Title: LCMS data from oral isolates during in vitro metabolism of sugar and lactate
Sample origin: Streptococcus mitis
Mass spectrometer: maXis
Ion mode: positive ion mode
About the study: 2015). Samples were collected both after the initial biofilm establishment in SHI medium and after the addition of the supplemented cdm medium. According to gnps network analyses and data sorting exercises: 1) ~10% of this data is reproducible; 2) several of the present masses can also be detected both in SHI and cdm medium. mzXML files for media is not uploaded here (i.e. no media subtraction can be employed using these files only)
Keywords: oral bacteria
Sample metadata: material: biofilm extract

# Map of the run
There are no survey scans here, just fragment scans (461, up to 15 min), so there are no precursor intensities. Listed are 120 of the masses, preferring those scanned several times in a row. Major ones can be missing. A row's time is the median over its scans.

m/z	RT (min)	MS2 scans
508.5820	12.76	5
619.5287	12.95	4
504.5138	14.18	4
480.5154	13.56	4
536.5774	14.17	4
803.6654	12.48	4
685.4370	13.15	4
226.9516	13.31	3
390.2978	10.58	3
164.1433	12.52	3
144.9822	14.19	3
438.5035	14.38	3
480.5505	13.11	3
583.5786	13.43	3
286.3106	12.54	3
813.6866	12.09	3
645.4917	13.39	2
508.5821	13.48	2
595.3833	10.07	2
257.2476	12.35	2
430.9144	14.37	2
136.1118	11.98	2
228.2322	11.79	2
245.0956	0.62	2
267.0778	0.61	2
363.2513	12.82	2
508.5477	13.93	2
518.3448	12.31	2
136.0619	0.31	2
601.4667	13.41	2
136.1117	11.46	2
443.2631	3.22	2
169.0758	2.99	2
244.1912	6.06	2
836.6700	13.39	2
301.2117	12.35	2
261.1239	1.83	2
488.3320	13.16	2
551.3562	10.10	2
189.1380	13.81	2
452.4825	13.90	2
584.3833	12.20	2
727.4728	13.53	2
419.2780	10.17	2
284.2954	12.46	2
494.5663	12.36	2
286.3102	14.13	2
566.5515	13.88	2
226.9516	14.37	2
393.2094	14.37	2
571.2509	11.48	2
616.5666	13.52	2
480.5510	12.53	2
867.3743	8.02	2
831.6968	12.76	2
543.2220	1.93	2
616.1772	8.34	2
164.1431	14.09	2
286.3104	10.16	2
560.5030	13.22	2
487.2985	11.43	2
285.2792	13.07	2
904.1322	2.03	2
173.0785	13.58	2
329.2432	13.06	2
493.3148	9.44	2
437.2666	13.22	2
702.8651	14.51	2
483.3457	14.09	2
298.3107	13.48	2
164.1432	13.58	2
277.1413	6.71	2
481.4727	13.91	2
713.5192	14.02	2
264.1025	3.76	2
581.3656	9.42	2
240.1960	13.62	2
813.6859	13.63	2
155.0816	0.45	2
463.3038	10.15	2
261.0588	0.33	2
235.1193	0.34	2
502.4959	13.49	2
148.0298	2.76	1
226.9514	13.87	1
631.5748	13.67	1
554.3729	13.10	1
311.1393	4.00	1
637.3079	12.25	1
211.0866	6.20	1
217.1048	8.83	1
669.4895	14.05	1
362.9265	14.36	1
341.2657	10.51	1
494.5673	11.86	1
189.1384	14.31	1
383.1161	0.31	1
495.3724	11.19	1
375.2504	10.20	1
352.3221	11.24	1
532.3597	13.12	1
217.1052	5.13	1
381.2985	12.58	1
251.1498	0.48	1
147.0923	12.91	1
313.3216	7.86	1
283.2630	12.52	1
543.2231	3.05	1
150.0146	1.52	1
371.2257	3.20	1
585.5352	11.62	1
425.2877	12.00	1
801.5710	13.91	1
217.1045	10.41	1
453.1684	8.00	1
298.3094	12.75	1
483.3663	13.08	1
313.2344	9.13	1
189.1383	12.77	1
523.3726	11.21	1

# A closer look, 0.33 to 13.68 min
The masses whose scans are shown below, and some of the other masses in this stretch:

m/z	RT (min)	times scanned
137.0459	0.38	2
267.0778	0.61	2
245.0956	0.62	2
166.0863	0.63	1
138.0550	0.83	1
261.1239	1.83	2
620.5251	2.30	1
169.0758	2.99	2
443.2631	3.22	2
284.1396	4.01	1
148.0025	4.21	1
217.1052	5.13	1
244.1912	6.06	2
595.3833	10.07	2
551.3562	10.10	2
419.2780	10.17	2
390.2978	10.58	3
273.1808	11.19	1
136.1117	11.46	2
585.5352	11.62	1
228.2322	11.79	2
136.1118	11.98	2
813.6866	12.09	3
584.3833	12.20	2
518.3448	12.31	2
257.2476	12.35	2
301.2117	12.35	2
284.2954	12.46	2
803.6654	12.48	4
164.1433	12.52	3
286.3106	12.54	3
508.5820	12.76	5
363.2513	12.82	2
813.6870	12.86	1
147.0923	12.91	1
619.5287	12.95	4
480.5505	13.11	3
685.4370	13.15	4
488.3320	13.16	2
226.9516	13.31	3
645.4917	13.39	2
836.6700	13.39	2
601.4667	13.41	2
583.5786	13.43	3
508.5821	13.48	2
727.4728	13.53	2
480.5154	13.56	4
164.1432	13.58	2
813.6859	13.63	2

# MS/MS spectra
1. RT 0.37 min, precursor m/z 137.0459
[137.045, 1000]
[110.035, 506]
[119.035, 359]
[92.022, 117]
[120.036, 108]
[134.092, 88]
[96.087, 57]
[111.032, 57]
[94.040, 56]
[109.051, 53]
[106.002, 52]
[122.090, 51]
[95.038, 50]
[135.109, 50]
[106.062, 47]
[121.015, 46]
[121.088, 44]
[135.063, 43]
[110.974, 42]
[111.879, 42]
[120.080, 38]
Ion C5H5N4O+, likely [M+H]+ of C5H4N4O; structure open.
Possible structures for C5H4N4O [M+H]+ (probability):
- 0.14 Allopurinol, Oc1ncnc2n[nH]cc12
- 0.86 other
Peaks:
- 92.022 C4H2N3+ (CH3NO lost)
- 94.040 C4H4N3+ (HNCO lost)
- 106.002 C4N3O+ (CH5N lost)
- 109.051 C4H5N4+ (CO lost)
- 110.035 C4H4N3O+ (HCN lost)
- 119.035 C5H3N4+ (H2O lost)
- 121.015 C4HN4O+ (CH4 lost)
- 137.045 precursor

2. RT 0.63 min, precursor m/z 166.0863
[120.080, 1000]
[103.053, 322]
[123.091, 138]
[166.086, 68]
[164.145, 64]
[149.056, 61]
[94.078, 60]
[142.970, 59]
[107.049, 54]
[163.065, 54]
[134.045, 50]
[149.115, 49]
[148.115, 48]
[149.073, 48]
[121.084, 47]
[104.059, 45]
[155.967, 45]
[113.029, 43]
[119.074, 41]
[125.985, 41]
Ion C9H12NO2+, likely [M+H]+ of C9H11NO2; structure open.
Possible structures (probability):
- 0.07 Phenylalanine, NC(Cc1ccccc1)C(=O)O as [M+H]+
- 0.05 Cinnamic acid, O=C(O)C=Cc1ccccc1 as [M+NH4]+
- 0.88 other
Peaks:
- 103.053 C8H7+ (CH5NO2 lost)
- 107.049 C7H7O+ (C2H5NO lost)
- 120.080 C8H10N+ (CH2O2 lost)
- 166.086 precursor

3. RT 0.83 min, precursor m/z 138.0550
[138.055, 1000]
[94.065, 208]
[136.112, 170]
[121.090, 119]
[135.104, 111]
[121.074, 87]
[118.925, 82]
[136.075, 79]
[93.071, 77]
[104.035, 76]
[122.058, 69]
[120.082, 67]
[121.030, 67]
Best ion formula, uncertain: C7H8NO2+.

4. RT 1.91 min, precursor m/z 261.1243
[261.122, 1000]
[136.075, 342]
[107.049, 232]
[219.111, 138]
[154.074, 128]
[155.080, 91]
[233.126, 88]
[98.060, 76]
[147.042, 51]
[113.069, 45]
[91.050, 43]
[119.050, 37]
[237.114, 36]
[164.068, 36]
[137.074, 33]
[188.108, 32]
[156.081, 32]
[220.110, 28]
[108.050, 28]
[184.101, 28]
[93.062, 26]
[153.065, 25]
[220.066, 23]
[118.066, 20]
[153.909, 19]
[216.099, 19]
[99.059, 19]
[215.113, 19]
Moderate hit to cyclo(tyrosyl-prolyl), O=C1NC(Cc2ccc(O)cc2)C(=O)N2CCCC12; C14H16N2O3 as [M+H]+. The formula is firmer than the structure. Class: Carboxylic acids and derivatives.
Peaks:
- 91.050 C2H7N2O2+ (C12H10O lost)
- 98.060 C5H8NO+ (C9H9NO2 lost)
- 107.049 C7H7O+ (C7H10N2O2 lost)
- 113.069 C5H9N2O+ (C9H8O2 lost)
- 118.066 C8H8N+ (C6H9NO3 lost)
- 119.050 C8H7O+ (C6H10N2O2 lost)
- 136.075 C8H10NO+ (C6H7NO2 lost)
- 153.065 C7H9N2O2+ (C7H8O lost)
- 155.080 C7H11N2O2+ (C7H6O lost)
- 188.108 C12H14NO+ (C2H3NO2 lost)
- 233.126 C13H17N2O2+ (CO lost)
- 261.122 precursor

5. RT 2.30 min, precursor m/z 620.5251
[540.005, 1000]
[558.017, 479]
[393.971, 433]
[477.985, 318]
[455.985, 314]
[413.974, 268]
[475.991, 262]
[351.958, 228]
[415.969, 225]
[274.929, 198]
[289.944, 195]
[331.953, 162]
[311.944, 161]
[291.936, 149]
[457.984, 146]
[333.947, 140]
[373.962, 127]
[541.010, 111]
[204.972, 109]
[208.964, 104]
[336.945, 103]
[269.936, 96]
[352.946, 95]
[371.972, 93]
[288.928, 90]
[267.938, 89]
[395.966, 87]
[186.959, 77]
Best ion formula, uncertain: C38H70NO5+. Much of the strong signal is not assigned to this ion.

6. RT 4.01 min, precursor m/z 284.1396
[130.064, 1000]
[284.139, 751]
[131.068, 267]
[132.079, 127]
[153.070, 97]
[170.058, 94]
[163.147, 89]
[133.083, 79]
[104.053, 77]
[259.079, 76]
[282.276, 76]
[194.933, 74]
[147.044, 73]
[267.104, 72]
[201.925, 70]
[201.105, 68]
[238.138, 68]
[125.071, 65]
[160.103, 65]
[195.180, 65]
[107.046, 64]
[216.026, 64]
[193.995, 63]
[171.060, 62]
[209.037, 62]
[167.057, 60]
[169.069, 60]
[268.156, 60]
Ion C16H18N3O2+, likely [M+H]+ of C16H17N3O2; structure open.
Possible structures for C16H17N3O2 [M+H]+ (probability):
- 0.26 cyclo(L-Trp-L-Pro), O=C1NC(Cc2c[nH]c3ccccc23)C(=O)N2CCCC12
- 0.09 CC=C1NC(=O)C(Cc2c[nH]c3ccccc23)N(C)C1=O
- 0.65 other
Peaks:
- 125.071 C6H9N2O+ (C10H9NO lost)
- 130.064 C9H8N+ (C7H10N2O2 lost)
- 132.079 C9H10N+ (C7H8N2O2 lost)
- 147.044 C9H7O2+ (C7H11N3 lost)
- 153.070 C12H9+ (C4H9N3O2 lost)
- 170.058 C11H8NO+ (C5H10N2O lost)
- 284.139 precursor

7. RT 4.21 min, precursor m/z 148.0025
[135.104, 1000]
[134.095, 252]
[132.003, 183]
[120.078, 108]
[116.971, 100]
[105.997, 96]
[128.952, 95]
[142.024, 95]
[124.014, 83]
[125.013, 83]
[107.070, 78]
Best ion formula, uncertain: C2H7NNaO3S+. Much of the strong signal is not assigned to this ion.

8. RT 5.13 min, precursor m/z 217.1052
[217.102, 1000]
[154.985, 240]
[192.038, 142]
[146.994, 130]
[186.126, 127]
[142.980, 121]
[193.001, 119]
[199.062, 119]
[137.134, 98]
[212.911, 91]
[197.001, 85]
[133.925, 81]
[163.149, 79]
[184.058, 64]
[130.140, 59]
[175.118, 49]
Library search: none. Formula: undetermined.

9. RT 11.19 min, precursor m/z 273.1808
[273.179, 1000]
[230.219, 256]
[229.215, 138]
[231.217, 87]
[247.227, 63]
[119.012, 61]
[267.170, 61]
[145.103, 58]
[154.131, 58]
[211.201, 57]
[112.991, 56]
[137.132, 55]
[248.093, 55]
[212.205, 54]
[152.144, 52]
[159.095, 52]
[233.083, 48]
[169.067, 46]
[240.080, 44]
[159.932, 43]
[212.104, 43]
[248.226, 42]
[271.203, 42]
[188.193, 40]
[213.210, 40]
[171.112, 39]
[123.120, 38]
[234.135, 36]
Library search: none. Formula: undetermined. Fragments with one fitting formula: 152.144 C10H18N+.

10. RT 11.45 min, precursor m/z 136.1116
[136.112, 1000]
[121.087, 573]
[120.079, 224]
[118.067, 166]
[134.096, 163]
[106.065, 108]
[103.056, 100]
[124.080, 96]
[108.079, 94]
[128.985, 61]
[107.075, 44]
Composition C9H14N+; not identified further.
Peaks:
- 106.065 C7H8N+ (C2H6 lost)
- 108.079 C7H10N+ (C2H4 lost)
- 120.079 C8H10N+ (CH4 lost)
- 136.112 precursor

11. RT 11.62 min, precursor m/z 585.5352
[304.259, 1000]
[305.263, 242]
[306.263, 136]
Composition C36H70N2NaO2+; not identified further. Another ion of the same compound would help confirm this.

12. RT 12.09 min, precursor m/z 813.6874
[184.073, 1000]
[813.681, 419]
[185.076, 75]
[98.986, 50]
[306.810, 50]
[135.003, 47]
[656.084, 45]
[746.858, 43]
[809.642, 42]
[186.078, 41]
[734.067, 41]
SM 42:2;O2, C47H93N2O6P, [M+H]+; sphingomyelin by its class-specific fragments. Sum composition; the individual chains are not resolved.
Peaks:
- 184.073 C5H15NO4P+
- 813.681 precursor

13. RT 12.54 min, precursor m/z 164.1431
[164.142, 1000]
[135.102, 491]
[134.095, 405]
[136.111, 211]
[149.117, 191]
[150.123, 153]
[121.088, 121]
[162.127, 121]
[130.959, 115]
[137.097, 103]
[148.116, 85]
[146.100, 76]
Ion C11H18N+, likely [M+H]+ of C11H17N; structure open.
Peaks:
- 134.095 C9H12N+ (C2H6 lost)
- 136.111 C9H14N+ (C2H4 lost)
- 164.142 precursor

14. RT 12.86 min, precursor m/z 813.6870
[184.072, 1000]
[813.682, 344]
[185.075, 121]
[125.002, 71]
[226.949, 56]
Fragments are those of a sphingomyelin. Mass fits SM 42:2;O2, C47H93N2O6P, as [M+H]+.
Peaks:
- 184.072 C5H15NO4P+
- 813.682 precursor

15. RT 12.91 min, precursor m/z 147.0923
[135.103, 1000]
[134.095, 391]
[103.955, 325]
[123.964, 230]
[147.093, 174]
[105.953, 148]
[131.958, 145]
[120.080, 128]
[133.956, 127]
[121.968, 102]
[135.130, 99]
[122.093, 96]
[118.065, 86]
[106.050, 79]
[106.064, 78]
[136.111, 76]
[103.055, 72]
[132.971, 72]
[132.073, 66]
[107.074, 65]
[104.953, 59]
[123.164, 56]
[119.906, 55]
Best ion formula, uncertain: C9H11N2+. This spectrum alone may not be enough to confirm it. Much of the strong signal is not assigned to this ion.

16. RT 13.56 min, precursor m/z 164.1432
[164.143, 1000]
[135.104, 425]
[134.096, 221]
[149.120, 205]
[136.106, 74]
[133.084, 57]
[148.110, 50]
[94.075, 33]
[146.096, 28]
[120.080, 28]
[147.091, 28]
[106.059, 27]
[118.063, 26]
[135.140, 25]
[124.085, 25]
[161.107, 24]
Ion C11H18N+, likely [M+H]+ of C11H17N; structure open.
Peaks:
- 120.080 C8H10N+ (C3H8 lost)
- 134.096 C9H12N+ (C2H6 lost)
- 148.110 C10H14N+ (CH4 lost)
- 164.143 precursor

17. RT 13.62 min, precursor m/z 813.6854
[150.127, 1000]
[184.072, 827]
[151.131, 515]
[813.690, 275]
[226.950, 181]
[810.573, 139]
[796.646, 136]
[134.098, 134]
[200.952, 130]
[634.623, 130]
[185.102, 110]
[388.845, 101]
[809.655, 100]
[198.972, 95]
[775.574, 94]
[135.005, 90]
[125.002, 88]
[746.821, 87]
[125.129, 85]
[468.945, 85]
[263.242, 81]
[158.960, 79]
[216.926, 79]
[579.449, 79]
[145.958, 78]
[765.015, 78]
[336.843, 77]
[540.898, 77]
[M+H]+ of SM 42:2;O2, C47H93N2O6P (rule-based lipid annotation).
Peaks:
- 150.127 C10H16N+
- 158.960 C3N2O4P+
- 184.072 C5H15NO4P+
- 579.449 C30H64N2O6P+
- 634.623 C45H80N+
- 813.690 precursor

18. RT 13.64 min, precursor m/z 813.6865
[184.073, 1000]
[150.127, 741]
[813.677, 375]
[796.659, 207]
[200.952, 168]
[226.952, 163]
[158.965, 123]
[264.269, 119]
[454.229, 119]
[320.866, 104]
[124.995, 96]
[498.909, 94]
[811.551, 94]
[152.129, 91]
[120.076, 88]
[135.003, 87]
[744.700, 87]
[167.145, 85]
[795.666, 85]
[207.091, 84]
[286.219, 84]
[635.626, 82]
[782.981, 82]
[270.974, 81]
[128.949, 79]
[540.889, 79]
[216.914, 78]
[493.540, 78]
Lipid: SM 42:2;O2 (C47H93N2O6P, [M+H]+).
Peaks:
- 150.127 C10H16N+
- 167.145 C11H19O+
- 264.269 C18H34N+
- 286.219 C19H28NO+
- 493.540 C33H69N2+
- 795.666 C47H92N2O5P+ (H2O lost)
- 796.659 C47H91NO6P+ (NH3 lost)
- 813.677 precursor

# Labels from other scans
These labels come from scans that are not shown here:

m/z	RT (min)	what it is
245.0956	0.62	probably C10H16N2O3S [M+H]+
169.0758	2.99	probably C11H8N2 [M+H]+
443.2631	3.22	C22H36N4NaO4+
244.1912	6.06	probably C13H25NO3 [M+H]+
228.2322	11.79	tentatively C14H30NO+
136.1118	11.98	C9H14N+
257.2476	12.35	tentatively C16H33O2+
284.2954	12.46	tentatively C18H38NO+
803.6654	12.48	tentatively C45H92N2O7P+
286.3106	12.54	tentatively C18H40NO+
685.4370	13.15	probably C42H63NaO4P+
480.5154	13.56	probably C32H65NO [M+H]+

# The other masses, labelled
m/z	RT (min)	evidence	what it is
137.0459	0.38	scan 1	probably C5H4N4O [M+H]+
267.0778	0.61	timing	probably [M+Na]+ of the molecule that gives 245.0956 (C10H16N2O3S)
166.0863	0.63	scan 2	probably C9H11NO2 [M+H]+
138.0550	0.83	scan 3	tentatively C7H8NO2+
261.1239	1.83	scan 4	tentatively cyclo(tyrosyl-prolyl) or an isomer, C14H16N2O3 [M+H]+
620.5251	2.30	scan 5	tentatively C38H70NO5+ (the spectrum may be mixed)
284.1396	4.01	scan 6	probably C16H17N3O2 [M+H]+
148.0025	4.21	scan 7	tentatively C2H7NNaO3S+ (the spectrum may be mixed)
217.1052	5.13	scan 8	unknown
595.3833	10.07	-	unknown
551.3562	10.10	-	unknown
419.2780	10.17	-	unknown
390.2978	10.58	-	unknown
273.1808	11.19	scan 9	unknown
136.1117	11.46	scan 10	C9H14N+
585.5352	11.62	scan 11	probably C36H70N2NaO2+
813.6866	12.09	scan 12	SM 42:2;O2, C47H93N2O6P [M+H]+
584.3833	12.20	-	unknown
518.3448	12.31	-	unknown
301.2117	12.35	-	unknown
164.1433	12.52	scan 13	probably C11H17N [M+H]+
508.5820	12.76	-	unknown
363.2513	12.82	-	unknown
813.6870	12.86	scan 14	SM 42:2;O2, C47H93N2O6P [M+H]+
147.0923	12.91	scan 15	tentatively C9H11N2+ (the spectrum may be mixed)
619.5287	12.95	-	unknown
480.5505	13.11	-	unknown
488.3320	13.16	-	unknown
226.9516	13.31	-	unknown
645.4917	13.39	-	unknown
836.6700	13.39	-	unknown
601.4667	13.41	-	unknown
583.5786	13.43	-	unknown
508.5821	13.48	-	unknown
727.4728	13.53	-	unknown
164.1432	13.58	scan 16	probably C11H17N [M+H]+
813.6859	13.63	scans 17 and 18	SM 42:2;O2, C47H93N2O6P [M+H]+

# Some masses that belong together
- At 0.62 min, 2 masses probably come from one molecule, C10H16N2O3S: 245.0956 [M+H]+ and 267.0778 [M+Na]+.